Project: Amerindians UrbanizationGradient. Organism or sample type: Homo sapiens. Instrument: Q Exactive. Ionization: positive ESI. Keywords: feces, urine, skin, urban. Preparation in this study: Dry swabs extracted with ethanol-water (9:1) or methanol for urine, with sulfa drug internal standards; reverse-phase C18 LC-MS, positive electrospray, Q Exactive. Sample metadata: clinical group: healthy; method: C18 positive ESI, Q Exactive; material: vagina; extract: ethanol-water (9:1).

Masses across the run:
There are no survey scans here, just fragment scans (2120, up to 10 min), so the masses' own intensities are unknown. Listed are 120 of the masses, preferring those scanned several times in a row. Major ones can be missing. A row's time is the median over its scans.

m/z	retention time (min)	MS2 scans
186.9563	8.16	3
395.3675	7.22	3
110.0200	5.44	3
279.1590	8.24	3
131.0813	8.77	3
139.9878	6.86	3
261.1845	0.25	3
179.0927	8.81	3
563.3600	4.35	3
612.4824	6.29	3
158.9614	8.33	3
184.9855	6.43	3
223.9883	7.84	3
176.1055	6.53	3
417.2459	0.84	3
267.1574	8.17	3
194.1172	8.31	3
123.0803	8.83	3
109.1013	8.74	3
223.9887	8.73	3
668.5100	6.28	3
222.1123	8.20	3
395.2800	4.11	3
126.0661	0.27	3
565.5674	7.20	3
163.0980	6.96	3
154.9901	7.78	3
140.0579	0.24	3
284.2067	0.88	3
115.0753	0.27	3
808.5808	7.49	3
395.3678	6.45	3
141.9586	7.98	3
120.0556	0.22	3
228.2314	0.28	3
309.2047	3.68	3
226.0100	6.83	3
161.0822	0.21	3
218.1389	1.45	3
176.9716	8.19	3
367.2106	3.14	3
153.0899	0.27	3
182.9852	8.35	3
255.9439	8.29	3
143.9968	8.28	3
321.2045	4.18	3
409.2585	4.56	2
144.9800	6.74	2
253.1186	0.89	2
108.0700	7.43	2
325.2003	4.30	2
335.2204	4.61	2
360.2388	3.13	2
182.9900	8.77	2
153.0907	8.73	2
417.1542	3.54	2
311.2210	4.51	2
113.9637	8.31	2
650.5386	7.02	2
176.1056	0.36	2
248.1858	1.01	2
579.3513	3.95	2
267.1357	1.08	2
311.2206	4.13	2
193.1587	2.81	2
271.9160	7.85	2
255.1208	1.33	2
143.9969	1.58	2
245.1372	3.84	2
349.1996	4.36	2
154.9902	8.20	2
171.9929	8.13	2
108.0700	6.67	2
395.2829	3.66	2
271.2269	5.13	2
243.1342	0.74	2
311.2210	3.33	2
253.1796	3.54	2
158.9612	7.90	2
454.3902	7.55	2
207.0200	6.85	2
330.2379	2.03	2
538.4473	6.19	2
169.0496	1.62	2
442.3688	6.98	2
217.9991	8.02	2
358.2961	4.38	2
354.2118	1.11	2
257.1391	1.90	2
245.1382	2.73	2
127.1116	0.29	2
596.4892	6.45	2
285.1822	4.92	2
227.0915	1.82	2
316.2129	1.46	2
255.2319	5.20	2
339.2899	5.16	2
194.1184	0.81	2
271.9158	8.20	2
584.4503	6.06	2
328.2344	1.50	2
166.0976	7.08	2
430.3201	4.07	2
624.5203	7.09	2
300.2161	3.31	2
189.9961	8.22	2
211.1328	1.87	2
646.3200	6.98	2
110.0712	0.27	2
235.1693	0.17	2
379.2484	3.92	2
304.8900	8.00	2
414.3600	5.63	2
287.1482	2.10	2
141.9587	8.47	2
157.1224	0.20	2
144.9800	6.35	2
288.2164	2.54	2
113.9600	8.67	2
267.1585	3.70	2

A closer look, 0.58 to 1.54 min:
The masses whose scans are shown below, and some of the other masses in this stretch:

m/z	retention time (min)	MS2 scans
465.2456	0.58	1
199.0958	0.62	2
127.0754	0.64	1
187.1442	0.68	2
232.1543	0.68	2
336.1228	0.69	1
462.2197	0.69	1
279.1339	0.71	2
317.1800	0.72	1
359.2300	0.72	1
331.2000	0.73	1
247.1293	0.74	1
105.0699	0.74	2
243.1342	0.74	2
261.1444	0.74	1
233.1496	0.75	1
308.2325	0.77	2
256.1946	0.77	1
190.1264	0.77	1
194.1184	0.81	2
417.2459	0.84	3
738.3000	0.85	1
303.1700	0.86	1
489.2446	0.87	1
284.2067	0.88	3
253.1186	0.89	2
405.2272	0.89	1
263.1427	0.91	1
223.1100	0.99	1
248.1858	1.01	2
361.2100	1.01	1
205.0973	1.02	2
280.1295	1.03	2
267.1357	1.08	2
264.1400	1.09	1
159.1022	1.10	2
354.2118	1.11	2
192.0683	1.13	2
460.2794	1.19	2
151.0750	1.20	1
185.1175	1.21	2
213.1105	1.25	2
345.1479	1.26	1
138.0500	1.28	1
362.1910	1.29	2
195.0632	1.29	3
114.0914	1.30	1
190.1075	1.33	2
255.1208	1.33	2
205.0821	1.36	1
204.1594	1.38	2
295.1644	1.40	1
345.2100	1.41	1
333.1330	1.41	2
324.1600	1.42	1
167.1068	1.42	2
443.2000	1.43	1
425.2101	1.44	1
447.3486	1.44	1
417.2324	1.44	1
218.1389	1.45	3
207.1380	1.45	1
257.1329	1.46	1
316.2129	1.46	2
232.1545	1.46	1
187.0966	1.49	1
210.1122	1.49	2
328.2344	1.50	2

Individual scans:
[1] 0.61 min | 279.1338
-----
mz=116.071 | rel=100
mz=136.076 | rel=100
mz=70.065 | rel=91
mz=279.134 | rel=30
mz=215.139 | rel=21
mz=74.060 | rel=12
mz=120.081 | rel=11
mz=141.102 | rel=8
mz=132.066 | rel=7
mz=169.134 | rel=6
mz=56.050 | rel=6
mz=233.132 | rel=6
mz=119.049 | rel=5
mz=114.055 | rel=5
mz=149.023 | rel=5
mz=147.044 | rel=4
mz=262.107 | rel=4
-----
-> Likely formula C14H18N2O4 ([M+H]+, ion C14H19N2O4+). (p = 0.99). Likely class: Carboxylic acids and derivatives.
Annotated peaks: 279.134 = C14H19N2O4+ (precursor) | 262.107 = C14H16NO4+ (NH3 lost) | 149.023 = C8H5O3+ (C6H14N2O lost) | 147.044 = C9H7O2+ (C5H12N2O2 lost) | 141.102 = C7H13N2O+ (C7H6O3 lost) | 136.076 = C8H10NO+ (C6H9NO3 lost) | 132.066 = C5H10NO3+ (C9H9NO lost) | 120.081 = C8H10N+ (C6H9NO4 lost) | 119.049 = C8H7O+ (C6H12N2O3 lost) | 116.071 = C5H10NO2+ (C9H9NO2 lost) | 114.055 = C5H8NO2+ (C9H11NO2 lost) | 74.060 = C3H8NO+ | 70.065 = C4H8N+ | 56.050 = C3H6N+

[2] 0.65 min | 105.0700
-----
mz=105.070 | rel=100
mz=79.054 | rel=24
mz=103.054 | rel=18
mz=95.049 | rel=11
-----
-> Composition C8H9+; not identified further. Possibly formed in the source.

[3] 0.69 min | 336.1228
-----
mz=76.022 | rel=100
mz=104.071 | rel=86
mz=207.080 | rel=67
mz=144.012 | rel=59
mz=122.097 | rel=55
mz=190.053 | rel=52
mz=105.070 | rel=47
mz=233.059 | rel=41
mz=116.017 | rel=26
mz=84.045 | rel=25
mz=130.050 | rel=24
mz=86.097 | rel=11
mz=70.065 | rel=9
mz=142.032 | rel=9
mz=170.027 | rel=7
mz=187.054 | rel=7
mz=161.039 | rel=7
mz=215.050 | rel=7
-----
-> [M+H]+ of C12H21N3O6S; probably Glutathione ethyl ester, CCOC(=O)CNC(=O)C(CS)NC(=O)CCC(N)C(=O)O or a near isomer. (p = 0.74). Likely class: Carboxylic acids and derivatives.
Annotated peaks: 233.059 = C8H13N2O4S+ (C4H9NO2 lost) | 215.050 = C8H11N2O3S+ (C4H11NO3 lost) | 207.080 = C7H15N2O3S+ (C5H7NO3 lost) | 190.053 = C7H12NO3S+ (C5H10N2O3 lost) | 187.054 = C7H11N2O2S+ (C5H11NO4 lost) | 170.027 = C7H8NO2S+ (C5H14N2O4 lost) | 161.039 = C5H9N2O2S+ (C7H13NO4 lost) | 144.012 = C5H6NO2S+ (C7H16N2O4 lost) | 142.032 = C6H8NOS+ (C6H14N2O5 lost) | 130.050 = C5H8NO3+ | 122.097 = C8H12N+ | 116.017 = C4H6NOS+ | 105.070 = C8H9+ | 104.071 = C4H10NO2+ | 86.097 = C5H12N+ | 84.045 = C4H6NO+ | 76.022 = C2H6NS+ | 70.065 = C4H8N+

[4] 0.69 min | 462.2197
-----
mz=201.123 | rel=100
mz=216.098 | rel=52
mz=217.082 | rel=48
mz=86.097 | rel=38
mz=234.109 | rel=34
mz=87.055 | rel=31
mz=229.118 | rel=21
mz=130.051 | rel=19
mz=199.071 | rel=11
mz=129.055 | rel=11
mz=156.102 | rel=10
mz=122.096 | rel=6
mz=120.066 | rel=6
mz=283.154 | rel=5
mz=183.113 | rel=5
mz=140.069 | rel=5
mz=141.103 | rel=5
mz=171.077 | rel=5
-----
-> Likely formula C18H31N5O9 ([M+H]+, ion C18H32N5O9+). (p = 0.99). Likely class: Polypeptides.
Annotated peaks: 234.109 = C8H16N3O5+ | 229.118 = C10H17N2O4+ | 217.082 = C8H13N2O5+ | 216.098 = C8H14N3O4+ | 201.123 = C9H17N2O3+ | 199.071 = C8H11N2O4+ | 183.113 = C9H15N2O2+ | 171.077 = C7H11N2O3+ | 156.102 = C8H14NO2+ | 141.103 = C7H13N2O+ | 130.051 = C5H8NO3+ | 129.055 = C6H9O3+ | 122.096 = C8H12N+ | 120.066 = C4H10NO3+ | 87.055 = C3H7N2O+ | 86.097 = C5H12N+

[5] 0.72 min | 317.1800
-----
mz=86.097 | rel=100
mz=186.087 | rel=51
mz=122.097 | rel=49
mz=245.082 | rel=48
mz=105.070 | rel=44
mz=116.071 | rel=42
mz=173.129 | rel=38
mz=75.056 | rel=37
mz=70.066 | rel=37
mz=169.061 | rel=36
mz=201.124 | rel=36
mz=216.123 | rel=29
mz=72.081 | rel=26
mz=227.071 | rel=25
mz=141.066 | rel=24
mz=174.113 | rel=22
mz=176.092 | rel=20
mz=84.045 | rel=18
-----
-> Likely formula C13H24N4O5 ([M+H]+, ion C13H25N4O5+). (p = 0.93).
Annotated peaks: 216.123 = C10H18NO4+ (C3H7N3O lost) | 201.124 = C9H17N2O3+ (C4H8N2O2 lost) | 186.087 = C7H12N3O3+ (C6H13NO2 lost) | 176.092 = C7H14NO4+ (C6H11N3O lost) | 174.113 = C8H16NO3+ (C5H9N3O2 lost) | 173.129 = C8H17N2O2+ (C5H8N2O3 lost) | 169.061 = C7H9N2O3+ (C6H16N2O2 lost) | 141.066 = C6H9N2O2+ (C7H16N2O3 lost) | 122.097 = C8H12N+ (C5H13N3O5 lost) | 116.071 = C5H10NO2+ | 105.070 = C8H9+ | 86.097 = C5H12N+ | 84.045 = C4H6NO+ | 75.056 = C2H7N2O+ | 72.081 = C4H10N+ | 70.066 = C4H8N+

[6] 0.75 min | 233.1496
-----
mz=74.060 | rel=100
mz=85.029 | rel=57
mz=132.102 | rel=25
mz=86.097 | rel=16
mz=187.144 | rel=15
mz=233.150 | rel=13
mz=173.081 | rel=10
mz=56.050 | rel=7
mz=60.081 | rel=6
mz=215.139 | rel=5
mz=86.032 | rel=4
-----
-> Likely formula C10H20N2O4 ([M+H]+, ion C10H21N2O4+). (p = 1.00). Likely class: Carboxylic acids and derivatives.
Annotated peaks: 233.150 = C10H21N2O4+ (precursor) | 215.139 = C10H19N2O3+ (H2O lost) | 187.144 = C9H19N2O2+ (CH2O2 lost) | 173.081 = C8H13O4+ (C2H8N2 lost) | 132.102 = C6H14NO2+ (C4H7NO2 lost) | 86.097 = C5H12N+ (C5H9NO4 lost) | 85.029 = C4H5O2+ (C6H16N2O2 lost) | 74.060 = C3H8NO+ (C7H13NO3 lost) | 60.081 = C3H10N+ (C7H11NO4 lost) | 56.050 = C3H6N+ (C7H15NO4 lost)

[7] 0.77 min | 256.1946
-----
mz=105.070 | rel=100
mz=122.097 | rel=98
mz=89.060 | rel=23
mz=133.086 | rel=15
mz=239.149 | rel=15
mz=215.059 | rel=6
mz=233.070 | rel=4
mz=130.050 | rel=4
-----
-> Not annotated.

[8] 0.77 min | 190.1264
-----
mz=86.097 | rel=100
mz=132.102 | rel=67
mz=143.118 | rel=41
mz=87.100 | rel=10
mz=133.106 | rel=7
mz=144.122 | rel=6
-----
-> Likely formula C8H16N2O3 ([M+H]+, ion C8H17N2O3+). (p = 0.91) Likely class: Carboxylic acids and derivatives. What was isolated is the M+1 isotope of that ion.

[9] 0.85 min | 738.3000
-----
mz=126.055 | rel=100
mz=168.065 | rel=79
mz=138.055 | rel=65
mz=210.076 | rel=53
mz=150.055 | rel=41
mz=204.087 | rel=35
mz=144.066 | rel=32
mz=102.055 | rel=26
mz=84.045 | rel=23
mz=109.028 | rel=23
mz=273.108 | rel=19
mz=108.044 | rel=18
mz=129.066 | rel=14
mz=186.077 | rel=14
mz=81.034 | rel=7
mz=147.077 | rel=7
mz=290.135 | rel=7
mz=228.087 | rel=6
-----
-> [M+H]+ of (NAG)(DAM)-Aq (C29H47N5O17); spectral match. CC(=O)NC1C(OC2C(COC(C)=O)OC(O)C(NC(C)=O)C2OC(C)C(=O)NC(C)C(=O)NC(CCC(=O)O)C(N)=O)OC(CO)C(O)C1O.
Annotated peaks: 273.108 = C11H17N2O6+ | 228.087 = C10H14NO5+ | 210.076 = C10H12NO4+ | 204.087 = C8H14NO5+ HexNAc oxonium | 168.065 = C8H10NO3+ | 150.055 = C8H8NO2+ | 144.066 = C6H10NO3+ | 138.055 = C7H8NO2+ | 129.066 = C5H9N2O2+ | 126.055 = C6H8NO2+ | 109.028 = C6H5O2+ | 108.044 = C6H6NO+ | 102.055 = C4H8NO2+ | 84.045 = C4H6NO+ | 81.034 = C5H5O+

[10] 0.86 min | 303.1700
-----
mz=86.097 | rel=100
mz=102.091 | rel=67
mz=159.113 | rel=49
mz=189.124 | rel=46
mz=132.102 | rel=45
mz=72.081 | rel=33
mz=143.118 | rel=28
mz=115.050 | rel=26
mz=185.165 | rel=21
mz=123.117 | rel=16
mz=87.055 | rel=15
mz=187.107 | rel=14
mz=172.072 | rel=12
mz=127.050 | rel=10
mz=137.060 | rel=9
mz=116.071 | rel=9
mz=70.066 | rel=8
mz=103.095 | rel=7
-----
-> C17H23N2O3+ fits the precursor's mass; [M+H]+ of C17H22N2O3. Structure not assigned.
Annotated peaks: 189.124 = C8H17N2O3+ (C9H6 lost) | 187.107 = C8H15N2O3+ (C9H8 lost) | 159.113 = C7H15N2O2+ (C10H8O lost) | 143.118 = C7H15N2O+ (C10H8O2 lost) | 137.060 = C8H9O2+ (C9H14N2O lost) | 132.102 = C6H14NO2+ (C11H9NO lost) | 127.050 = C5H7N2O2+ (C12H16O lost) | 123.117 = C9H15+ (C8H8N2O3 lost) | 116.071 = C5H10NO2+ (C12H13NO lost) | 115.050 = C4H7N2O2+ (C13H16O lost) | 102.091 = C5H12NO+ | 87.055 = C3H7N2O+ | 86.097 = C5H12N+ | 72.081 = C4H10N+ | 70.066 = C4H8N+

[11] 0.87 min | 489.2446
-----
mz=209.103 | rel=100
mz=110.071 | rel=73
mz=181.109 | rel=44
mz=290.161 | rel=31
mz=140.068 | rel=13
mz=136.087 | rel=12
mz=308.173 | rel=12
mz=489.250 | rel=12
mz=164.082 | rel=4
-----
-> Likely formula C23H32N6O6 ([M+H]+, ion C23H33N6O6+). (p = 0.97). Likely class: Polypeptides.
Annotated peaks: 489.250 = C23H33N6O6+ (precursor) | 209.103 = C9H13N4O2+ | 181.109 = C8H13N4O+ | 164.082 = C8H10N3O+ | 136.087 = C7H10N3+ | 110.071 = C5H8N3+
Structure candidates for C23H32N6O6 [M+H]+, most likely first: CC(NC(=O)C(N)Cc1cnc[nH]1)C(=O)NC(C(=O)NC(Cc1ccc(O)cc1)C(=O)O)C(C)C (in silico) (14%) | CC(N)C(=O)NC(Cc1cnc[nH]1)C(=O)NC(C(=O)NC(Cc1ccc(O)cc1)C(=O)O)C(C)C (in silico) (3%) | none of these (83%)

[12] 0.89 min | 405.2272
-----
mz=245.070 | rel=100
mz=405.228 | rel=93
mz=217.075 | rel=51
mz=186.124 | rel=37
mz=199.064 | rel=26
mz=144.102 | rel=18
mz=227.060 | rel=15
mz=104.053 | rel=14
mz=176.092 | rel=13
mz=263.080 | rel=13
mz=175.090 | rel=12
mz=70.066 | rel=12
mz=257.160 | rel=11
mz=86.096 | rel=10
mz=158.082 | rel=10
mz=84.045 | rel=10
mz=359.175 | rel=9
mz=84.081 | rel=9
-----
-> Best ion formula, uncertain: C16H33N6O4S+. (p = 0.58).
Annotated peaks: 405.228 = C16H33N6O4S+ (precursor) | 359.175 = C15H27N4O4S+ (CH6N2 lost) | 263.080 = C8H15N4O4S+ (C8H18N2 lost) | 257.160 = C11H21N4O3+ (C5H12N2OS lost) | 245.070 = C8H13N4O3S+ (C8H20N2O lost) | 199.064 = C7H11N4OS+ | 186.124 = C8H16N3O2+ | 176.092 = C7H14NO4+ | 175.090 = C7H15N2OS+ | 158.082 = C7H12NO3+ | 144.102 = C7H14NO2+ | 104.053 = C4H10NS+ | 86.096 = C5H12N+ | 84.081 = C5H10N+ | 84.045 = C4H6NO+ | 70.066 = C4H8N+
Structure candidates for C16H32N6O4S [M+H]+, most likely first: CCOC(=O)C(CCCN=C(N)N)NC(=O)C(C)NC(=O)C(N)CCSC (in silico) (11%) | none of these (89%)

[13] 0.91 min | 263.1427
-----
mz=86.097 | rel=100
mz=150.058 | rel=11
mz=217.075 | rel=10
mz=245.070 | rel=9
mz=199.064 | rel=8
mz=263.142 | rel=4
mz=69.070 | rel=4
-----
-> H-Ile-Met-OH, C11H22N2O3S, [M+H]+, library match (level 2). SMILES CCC(C)C(N)C(=O)NC(CCSC)C(=O)O Regioisomers cannot be ruled out by MS2. Belongs to Organic acids and derivatives / Carboxylic acids and derivatives.
Annotated peaks: 263.142 = C11H23N2O3S+ (precursor) | 150.058 = C5H12NO2S+ (C6H11NO lost) | 86.097 = C5H12N+ (C6H11NO3S lost) | 69.070 = C5H9+ (C6H14N2O3S lost)

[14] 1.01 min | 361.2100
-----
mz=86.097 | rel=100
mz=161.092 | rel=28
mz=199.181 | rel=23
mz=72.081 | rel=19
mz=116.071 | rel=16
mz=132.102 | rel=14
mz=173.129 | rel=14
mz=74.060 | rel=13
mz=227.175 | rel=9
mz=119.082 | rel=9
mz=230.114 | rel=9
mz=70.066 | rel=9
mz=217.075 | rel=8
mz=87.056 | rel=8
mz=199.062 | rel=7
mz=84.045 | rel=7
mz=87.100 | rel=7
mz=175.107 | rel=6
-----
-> Likely formula C15H28N4O6 ([M+H]+, ion C15H29N4O6+). This scan alone may not settle the call. (p = 0.71).
Annotated peaks: 230.114 = C9H16N3O4+ (C6H13NO2 lost) | 227.175 = C12H23N2O2+ (C3H6N2O4 lost) | 199.181 = C11H23N2O+ (C4H6N2O5 lost) | 175.107 = C7H15N2O3+ (C8H14N2O3 lost) | 173.129 = C8H17N2O2+ (C7H12N2O4 lost) | 161.092 = C6H13N2O3+ | 132.102 = C6H14NO2+ | 119.082 = C4H11N2O2+ | 116.071 = C5H10NO2+ | 87.056 = C3H7N2O+ | 86.097 = C5H12N+ | 84.045 = C4H6NO+ | 74.060 = C3H8NO+ | 72.081 = C4H10N+ | 70.066 = C4H8N+
Structure candidates for C15H28N4O6 [M+H]+, most likely first: Thr-Gln-Leu, CC(C)CC(NC(=O)C(CCC(N)=O)NC(=O)C(N)C(C)O)C(=O)O (11%) | Thr-Gln-Ile, CCC(C)C(NC(=O)C(CCC(N)=O)NC(=O)C(N)C(C)O)C(=O)O (6%) | none of these (83%)

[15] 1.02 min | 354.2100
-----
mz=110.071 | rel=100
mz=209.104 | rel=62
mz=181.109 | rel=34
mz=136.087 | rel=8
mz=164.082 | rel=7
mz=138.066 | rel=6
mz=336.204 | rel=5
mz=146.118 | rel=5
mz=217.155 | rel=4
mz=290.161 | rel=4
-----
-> Low-mass fragments fit 138.066 C6H8N3O+, 136.087 C7H10N3+.

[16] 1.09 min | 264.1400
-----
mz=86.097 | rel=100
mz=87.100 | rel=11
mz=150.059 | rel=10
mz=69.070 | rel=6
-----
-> Low-mass fragments fit 86.097 C5H12N+, 69.070 C5H9+.

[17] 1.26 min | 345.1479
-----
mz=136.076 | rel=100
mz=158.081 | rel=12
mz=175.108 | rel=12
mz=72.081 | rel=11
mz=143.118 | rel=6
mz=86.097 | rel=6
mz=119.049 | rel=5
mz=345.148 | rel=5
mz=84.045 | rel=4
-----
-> Formula candidates: C15H25N2O5S+ 0.33. Low-mass fragments fit 86.097 C5H12N+, 72.081 C4H10N+.

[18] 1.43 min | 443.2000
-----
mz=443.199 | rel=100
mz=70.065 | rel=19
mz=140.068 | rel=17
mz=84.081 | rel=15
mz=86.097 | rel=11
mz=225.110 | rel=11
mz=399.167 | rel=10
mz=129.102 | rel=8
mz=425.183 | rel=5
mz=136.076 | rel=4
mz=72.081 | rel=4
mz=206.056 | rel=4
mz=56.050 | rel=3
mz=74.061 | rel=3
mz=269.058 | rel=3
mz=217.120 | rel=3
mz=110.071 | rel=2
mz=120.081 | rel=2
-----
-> Formula candidates: C19H28N6NaO5+ 0.38. Low-mass fragments fit 136.076 C8H10NO+, 120.081 C8H10N+, 110.071 C5H8N3+, 86.097 C5H12N+, 84.081 C5H10N+, 74.061 C3H8NO+, 72.081 C4H10N+, 70.065 C4H8N+, 56.050 C3H6N+.

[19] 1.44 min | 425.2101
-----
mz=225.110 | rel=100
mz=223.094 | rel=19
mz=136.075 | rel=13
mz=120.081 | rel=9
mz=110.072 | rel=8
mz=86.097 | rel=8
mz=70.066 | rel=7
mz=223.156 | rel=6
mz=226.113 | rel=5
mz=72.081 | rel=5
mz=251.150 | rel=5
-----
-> Low-mass fragments fit 120.081 C8H10N+, 86.097 C5H12N+, 70.066 C4H8N+.

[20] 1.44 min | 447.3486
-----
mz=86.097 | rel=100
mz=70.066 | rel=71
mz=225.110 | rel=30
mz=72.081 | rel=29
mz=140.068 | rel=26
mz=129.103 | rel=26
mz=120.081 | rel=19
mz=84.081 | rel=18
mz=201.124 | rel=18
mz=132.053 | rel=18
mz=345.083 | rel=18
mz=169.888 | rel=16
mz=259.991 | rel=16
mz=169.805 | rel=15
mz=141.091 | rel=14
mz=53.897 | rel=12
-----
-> Low-mass fragments fit 141.091 C8H13O2+, 129.103 C6H13N2O+, 120.081 C8H10N+, 86.097 C5H12N+, 84.081 C5H10N+, 72.081 C4H10N+, 70.066 C4H8N+.

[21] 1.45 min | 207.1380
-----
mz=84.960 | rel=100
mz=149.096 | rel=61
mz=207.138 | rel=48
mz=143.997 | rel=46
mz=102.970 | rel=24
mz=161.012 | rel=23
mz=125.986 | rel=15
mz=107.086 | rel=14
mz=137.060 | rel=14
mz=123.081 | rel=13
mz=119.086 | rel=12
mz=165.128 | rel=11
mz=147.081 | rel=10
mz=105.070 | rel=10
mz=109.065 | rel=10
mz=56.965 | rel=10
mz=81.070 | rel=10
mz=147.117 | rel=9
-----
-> Composition C13H19O2+; not identified further.

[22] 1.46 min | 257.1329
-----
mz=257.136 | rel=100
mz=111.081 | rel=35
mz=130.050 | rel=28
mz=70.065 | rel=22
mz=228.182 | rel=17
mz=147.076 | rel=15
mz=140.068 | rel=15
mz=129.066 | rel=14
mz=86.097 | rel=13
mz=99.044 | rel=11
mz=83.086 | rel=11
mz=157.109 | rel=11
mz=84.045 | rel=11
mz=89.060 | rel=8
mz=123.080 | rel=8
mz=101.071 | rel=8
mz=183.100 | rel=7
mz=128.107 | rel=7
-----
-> Low-mass fragments fit 129.066 C5H9N2O2+, 101.071 C4H9N2O+, 89.060 C4H9O2+, 86.097 C5H12N+, 84.045 C4H6NO+, 83.086 C6H11+, 70.065 C4H8N+.

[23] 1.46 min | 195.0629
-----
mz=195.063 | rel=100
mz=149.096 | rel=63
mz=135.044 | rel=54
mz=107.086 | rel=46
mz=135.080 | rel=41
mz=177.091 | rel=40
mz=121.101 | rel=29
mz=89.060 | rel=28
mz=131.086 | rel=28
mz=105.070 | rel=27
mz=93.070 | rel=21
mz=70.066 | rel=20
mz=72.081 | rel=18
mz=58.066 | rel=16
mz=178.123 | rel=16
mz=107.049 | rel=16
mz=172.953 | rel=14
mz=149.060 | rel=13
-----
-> Low-mass fragments fit 93.070 C7H9+, 89.060 C4H9O2+, 58.066 C3H8N+.

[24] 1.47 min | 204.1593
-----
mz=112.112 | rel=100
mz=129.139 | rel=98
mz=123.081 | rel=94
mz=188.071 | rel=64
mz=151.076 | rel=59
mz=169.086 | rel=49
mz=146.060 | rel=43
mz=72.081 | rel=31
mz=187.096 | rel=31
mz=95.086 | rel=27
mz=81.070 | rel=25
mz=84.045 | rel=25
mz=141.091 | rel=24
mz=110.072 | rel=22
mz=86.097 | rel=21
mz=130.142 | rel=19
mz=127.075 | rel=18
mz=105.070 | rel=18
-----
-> Composition C10H22NO3+; not identified further.

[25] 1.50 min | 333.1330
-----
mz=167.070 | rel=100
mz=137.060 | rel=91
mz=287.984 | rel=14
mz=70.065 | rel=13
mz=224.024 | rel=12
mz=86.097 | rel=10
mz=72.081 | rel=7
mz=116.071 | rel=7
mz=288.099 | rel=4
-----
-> Possibly a dimer of the ion at 167.070. Low-mass fragments fit 116.071 C5H10NO2+, 86.097 C5H12N+, 72.081 C4H10N+, 70.065 C4H8N+.

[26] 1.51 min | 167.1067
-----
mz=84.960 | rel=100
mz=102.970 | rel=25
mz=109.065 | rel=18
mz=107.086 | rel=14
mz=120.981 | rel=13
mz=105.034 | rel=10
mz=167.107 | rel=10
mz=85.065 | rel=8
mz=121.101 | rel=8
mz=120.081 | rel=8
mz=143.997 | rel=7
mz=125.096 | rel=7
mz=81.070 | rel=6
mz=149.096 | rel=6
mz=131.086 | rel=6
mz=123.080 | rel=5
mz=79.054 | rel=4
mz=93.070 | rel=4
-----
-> Likely formula C10H14O2 ([M+H]+, ion C10H15O2+). Some main peaks are unassigned, so the spectrum may be mixed.

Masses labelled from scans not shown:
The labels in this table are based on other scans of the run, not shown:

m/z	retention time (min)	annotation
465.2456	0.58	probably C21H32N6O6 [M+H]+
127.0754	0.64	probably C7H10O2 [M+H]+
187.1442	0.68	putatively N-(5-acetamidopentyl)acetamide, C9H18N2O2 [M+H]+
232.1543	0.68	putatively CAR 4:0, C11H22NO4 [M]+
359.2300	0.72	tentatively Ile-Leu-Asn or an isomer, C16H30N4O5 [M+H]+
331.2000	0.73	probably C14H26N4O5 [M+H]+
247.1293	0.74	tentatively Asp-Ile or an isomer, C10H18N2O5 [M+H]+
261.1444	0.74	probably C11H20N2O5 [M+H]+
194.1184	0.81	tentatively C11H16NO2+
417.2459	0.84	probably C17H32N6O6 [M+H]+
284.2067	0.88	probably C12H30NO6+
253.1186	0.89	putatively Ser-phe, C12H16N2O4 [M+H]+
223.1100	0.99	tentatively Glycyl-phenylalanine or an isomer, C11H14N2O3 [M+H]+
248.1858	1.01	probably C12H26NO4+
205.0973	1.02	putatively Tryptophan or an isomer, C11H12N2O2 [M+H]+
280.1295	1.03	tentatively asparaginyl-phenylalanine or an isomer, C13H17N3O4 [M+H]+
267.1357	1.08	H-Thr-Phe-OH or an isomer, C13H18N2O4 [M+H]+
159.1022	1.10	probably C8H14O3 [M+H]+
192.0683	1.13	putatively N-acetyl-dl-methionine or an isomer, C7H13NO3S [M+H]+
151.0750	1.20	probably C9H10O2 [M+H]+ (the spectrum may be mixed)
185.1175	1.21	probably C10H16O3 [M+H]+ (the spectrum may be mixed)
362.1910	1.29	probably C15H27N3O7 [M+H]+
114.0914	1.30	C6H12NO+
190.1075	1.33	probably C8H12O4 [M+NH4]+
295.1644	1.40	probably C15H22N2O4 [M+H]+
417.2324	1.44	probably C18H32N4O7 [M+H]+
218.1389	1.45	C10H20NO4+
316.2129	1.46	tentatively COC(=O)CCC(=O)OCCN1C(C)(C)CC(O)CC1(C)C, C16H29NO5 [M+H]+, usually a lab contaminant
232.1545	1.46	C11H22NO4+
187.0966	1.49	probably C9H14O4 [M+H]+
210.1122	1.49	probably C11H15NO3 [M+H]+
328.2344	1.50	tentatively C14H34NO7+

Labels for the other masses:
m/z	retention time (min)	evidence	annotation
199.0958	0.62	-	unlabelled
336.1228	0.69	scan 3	likely Glutathione ethyl ester or an isomer, C12H21N3O6S [M+H]+
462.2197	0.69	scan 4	probably C18H31N5O9 [M+H]+
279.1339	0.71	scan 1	probably C14H18N2O4 [M+H]+
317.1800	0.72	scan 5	probably C13H24N4O5 [M+H]+
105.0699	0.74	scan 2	probably C8H9+
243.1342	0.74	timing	probably [M+H-H2O]+ of the molecule that gives 261.1444 (C11H20N2O5)
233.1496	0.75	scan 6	probably C10H20N2O4 [M+H]+
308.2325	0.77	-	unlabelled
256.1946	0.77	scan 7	unlabelled
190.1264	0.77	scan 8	perhaps an isotope peak of C8H17N2O3+
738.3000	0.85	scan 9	putatively (NAG)(DAM)-Aq, C29H47N5O17 [M+H]+
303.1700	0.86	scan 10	probably C17H22N2O3 [M+H]+
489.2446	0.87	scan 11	probably C23H32N6O6 [M+H]+
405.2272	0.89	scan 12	tentatively C16H33N6O4S+
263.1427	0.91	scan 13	putatively H-Ile-Met-OH or an isomer, C11H22N2O3S [M+H]+
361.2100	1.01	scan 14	probably C15H28N4O6 [M+H]+
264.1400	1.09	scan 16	unlabelled
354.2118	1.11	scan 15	unlabelled
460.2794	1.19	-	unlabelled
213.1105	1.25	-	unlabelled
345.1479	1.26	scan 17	unlabelled
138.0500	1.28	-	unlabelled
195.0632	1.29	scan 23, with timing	probably [M+Na]+ of the molecule that gives 190.1075 (C8H12O4)
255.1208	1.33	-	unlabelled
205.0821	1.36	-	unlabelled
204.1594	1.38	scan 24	probably C10H22NO3+
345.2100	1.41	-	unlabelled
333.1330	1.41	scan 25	unlabelled
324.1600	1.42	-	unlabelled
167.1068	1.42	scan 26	probably C10H14O2 [M+H]+ (the spectrum may be mixed)
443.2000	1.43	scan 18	unlabelled
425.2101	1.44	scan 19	unlabelled
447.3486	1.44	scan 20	unlabelled
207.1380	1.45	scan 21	probably C13H19O2+
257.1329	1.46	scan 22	unlabelled

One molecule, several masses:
- At 0.74 min, 2 masses probably come from one molecule, C11H20N2O5: 261.1444 [M+H]+ and 243.1342 [M+H-H2O]+.
- At 1.33 min, 2 masses probably come from one molecule, C8H12O4: 190.1075 [M+NH4]+ and 195.0632 [M+Na]+.